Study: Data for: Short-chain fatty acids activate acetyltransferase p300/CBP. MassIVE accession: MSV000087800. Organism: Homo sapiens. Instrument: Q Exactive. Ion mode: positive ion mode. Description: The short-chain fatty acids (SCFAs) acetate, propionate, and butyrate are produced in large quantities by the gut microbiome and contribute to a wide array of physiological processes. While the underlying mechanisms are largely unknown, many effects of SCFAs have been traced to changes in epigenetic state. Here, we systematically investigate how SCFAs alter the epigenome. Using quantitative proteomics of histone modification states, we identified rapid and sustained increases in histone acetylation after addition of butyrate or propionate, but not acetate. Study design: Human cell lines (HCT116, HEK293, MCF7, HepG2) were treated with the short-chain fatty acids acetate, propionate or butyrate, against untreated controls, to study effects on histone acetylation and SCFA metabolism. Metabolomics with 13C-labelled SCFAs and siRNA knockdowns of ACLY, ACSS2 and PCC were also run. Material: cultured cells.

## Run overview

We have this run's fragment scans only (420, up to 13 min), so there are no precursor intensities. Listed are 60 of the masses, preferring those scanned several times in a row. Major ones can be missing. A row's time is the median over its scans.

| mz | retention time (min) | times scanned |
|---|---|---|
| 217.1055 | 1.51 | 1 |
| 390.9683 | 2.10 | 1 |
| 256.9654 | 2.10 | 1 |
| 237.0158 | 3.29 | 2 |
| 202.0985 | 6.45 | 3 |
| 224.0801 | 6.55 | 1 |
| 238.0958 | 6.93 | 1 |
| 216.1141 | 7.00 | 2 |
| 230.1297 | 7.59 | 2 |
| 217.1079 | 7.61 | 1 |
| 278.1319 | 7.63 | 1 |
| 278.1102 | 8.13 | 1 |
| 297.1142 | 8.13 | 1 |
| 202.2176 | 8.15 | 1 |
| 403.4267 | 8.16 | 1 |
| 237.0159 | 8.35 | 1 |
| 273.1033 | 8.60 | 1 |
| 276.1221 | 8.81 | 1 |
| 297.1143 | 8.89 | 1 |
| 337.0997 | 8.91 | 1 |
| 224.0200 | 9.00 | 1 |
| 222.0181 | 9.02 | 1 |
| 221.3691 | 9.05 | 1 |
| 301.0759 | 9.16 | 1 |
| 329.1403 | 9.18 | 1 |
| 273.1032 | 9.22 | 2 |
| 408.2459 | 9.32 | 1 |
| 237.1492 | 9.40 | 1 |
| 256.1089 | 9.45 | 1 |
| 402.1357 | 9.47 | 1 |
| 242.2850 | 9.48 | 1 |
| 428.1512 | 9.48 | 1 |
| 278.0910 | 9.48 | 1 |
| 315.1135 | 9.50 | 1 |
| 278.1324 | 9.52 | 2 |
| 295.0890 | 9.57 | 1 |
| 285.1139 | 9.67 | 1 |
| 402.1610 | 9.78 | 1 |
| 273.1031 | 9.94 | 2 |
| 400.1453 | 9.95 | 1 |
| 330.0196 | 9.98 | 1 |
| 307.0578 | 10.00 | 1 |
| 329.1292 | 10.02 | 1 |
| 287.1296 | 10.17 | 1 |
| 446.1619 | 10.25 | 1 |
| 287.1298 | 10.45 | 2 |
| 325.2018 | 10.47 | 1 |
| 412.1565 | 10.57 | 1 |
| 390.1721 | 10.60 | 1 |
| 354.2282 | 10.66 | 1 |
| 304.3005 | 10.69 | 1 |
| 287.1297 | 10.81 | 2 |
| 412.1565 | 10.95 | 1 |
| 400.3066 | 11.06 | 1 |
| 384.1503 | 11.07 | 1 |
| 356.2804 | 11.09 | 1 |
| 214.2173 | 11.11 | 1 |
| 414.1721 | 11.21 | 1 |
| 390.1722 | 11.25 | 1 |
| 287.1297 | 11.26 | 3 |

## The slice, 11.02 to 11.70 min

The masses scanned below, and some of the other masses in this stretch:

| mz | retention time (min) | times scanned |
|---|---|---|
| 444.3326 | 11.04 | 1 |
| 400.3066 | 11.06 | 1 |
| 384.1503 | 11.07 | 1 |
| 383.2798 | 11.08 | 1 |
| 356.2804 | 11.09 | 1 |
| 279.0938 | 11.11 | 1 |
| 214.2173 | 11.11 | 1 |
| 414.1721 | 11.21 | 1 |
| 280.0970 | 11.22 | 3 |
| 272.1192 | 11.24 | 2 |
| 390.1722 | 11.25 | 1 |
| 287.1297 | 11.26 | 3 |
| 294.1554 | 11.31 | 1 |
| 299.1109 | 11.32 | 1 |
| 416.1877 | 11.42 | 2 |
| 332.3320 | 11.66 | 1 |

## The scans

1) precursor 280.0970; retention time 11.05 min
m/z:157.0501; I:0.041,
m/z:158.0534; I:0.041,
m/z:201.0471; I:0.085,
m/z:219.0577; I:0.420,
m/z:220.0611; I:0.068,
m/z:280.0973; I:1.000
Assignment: Ion formula probably C18H16OP+. The selected precursor is its M+1 isotope peak.

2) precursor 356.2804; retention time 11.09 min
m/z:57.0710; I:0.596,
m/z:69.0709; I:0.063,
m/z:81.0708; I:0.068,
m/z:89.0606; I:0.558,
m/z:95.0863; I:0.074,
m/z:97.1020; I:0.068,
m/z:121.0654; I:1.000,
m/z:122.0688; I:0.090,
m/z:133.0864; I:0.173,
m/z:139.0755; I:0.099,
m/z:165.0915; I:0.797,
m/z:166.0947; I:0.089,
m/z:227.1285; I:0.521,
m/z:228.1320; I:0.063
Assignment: [M+NH4]+ of C20H34O4, probably CC(C)(C)CC(C)(C)c1ccc(OCCOCCOCCO)cc1. Confidence 0.71. Class: Benzene and substituted derivatives.
Structure candidates for C20H34O4 [M+NH4]+, most likely first: 71% CC(C)(C)CC(C)(C)c1ccc(OCCOCCOCCO)cc1 | 29% other
Fragment ions: m/z 57.0710 C4H9+ | m/z 69.0709 C5H9+ | m/z 81.0708 C6H9+ | m/z 95.0863 C7H11+ | m/z 97.1020 C7H13+ | m/z 121.0654 C8H9O+ | m/z 139.0755 C8H11O2+ | m/z 165.0915 C10H13O2+ | m/z 227.1285 C12H19O4+

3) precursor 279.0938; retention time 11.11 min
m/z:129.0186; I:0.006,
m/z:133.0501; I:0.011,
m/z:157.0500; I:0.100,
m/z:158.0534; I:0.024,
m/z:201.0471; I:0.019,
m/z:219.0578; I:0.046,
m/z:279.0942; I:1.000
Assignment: Ion formula probably C18H16OP+.

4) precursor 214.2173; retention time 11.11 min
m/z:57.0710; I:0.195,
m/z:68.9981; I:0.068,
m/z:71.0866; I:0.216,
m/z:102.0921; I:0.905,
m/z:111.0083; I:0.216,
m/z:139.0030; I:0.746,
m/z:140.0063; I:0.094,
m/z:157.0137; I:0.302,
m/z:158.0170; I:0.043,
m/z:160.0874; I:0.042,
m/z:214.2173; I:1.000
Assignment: C13H28NO+; most likely C13H27NO as [M+H]+. No structure assigned.

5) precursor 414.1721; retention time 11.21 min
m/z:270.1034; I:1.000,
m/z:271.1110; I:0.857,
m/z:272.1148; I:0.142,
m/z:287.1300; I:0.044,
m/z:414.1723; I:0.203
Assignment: Ranked ion formulas (unconfirmed): C24H26ClN3Na+ 0.11.

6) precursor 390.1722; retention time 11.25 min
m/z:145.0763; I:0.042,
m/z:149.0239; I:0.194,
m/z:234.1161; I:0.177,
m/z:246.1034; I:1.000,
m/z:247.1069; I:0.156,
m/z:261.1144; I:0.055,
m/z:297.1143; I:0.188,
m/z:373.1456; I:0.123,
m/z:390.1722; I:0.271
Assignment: Ion formula probably C25H20N5+. Confidence 0.66.
Fragment ions: m/z 145.0763 C9H9N2+ | m/z 234.1161 C16H14N2+• | m/z 246.1034 C16H12N3+ | m/z 261.1144 C16H13N4+ | m/z 297.1143 C19H13N4+ | m/z 373.1456 C25H17N4+ | m/z 390.1722 C25H20N5+ precursor

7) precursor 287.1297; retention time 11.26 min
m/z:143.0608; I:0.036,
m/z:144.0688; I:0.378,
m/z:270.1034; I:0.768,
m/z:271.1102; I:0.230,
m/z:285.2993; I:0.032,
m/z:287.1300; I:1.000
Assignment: Ion formula probably C18H15N4+. Confidence 0.67.
Structure candidates for C18H14N4 [M+H]+, most likely first: 11% Nc1ccc(-c2ccc(N)c3cccnc23)c2ncccc12 (in silico) | 89% other
Fragment ions: m/z 143.0608 C9H7N2+ | m/z 144.0688 C9H8N2+• | m/z 270.1034 C18H12N3+ | m/z 287.1300 C18H15N4+ precursor

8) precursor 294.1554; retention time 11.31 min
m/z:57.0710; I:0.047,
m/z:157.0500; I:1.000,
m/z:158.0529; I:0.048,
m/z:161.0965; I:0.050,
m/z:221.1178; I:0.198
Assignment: [M+NH4]+ of C12H20O7, probably Triethyl citrate, CCOC(=O)CC(O)(CC(=O)OCC)C(=O)OCC. Confidence 0.88. Class: Carboxylic acids and derivatives.
Structure candidates for C12H20O7 [M+NH4]+, most likely first: 88% Triethyl citrate, CCOC(=O)CC(O)(CC(=O)OCC)C(=O)OCC | 12% other
Fragment ions: m/z 57.0710 C4H9+ | m/z 161.0965 C11H13O+

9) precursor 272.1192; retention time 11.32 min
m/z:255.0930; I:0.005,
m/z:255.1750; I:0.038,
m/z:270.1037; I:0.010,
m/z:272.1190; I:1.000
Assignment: The ion is C18H14N3+. A better scan would help confirm this.

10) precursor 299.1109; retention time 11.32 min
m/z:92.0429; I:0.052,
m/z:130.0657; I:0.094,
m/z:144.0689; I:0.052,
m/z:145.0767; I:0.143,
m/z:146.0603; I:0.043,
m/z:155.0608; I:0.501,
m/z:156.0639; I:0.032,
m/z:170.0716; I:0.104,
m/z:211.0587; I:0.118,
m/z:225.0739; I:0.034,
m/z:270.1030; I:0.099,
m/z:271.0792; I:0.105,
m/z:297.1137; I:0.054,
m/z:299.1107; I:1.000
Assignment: Ion formula probably C12H20NaO7+.

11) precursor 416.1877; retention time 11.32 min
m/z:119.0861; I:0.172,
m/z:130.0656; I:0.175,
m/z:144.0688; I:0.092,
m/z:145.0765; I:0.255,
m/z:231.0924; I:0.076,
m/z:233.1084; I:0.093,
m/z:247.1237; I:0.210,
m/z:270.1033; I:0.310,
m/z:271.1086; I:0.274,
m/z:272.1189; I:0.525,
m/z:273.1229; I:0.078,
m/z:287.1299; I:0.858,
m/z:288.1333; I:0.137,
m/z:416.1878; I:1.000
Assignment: By mass alone: 145.0765 C9H9N2+, 130.0656 C9H8N+, 119.0861 C9H11+. Commonly read as 130.0656 (indole methylene), though other structures fit.

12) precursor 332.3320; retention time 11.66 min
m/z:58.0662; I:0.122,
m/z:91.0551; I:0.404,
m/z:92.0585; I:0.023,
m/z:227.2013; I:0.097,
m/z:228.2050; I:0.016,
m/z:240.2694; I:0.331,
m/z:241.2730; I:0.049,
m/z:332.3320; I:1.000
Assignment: [M]+ of C23H42N: Benzyl-dimethyl-tetradecylammonium, CCCCCCCCCCCCCC[N+](C)(C)Cc1ccccc1, or an isomer much like it. Confidence 0.96. Class: Benzene and substituted derivatives.
Fragment ions: m/z 58.0662 C3H8N+ | m/z 91.0551 C7H7+ | m/z 240.2694 C16H34N+ | m/z 332.3320 C23H42N+ precursor

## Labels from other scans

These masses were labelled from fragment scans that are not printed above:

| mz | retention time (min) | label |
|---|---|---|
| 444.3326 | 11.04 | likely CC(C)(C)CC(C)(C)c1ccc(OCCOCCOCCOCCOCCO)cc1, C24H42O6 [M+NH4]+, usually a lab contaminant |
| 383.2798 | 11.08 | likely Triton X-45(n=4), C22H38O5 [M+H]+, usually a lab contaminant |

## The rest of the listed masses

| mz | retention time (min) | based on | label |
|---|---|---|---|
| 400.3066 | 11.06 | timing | probably [M+NH4]+ of the molecule that gives 383.2798 (likely Triton X-45(n=4)), usually a lab contaminant |
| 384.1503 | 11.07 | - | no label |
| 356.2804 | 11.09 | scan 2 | likely CC(C)(C)CC(C)(C)c1ccc(OCCOCCOCCO)cc1, C20H34O4 [M+NH4]+, usually a lab contaminant |
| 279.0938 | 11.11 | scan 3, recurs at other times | tentatively C18H16OP+ (perhaps background, or a peak's tail) |
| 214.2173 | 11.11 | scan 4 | probably C13H27NO [M+H]+ |
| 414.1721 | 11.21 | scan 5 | no label |
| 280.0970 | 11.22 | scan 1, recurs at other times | perhaps an isotope peak of C18H16OP+ (perhaps background, or a peak's tail) |
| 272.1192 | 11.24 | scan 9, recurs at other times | probably C18H14N3+ (perhaps background, or a peak's tail) |
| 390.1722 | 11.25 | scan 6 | tentatively C25H20N5+ |
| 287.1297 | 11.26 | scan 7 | tentatively C18H15N4+ |
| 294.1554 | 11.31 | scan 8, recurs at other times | likely Triethyl citrate, C12H20O7 [M+NH4]+, usually a lab contaminant (perhaps background, or a peak's tail) |
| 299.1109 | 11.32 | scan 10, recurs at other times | tentatively C12H20NaO7+ (perhaps background, or a peak's tail) |
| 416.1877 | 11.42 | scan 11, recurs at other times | no label (perhaps background, or a peak's tail) |
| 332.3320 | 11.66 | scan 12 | Benzyl-dimethyl-tetradecylammonium or an isomer, C23H42N [M]+, usually a lab contaminant |

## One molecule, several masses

- At 11.08 min, 2 masses probably come from one molecule, likely Triton X-45(n=4) (C22H38O5), usually a lab contaminant: 383.2798 [M+H]+ and 400.3066 [M+NH4]+.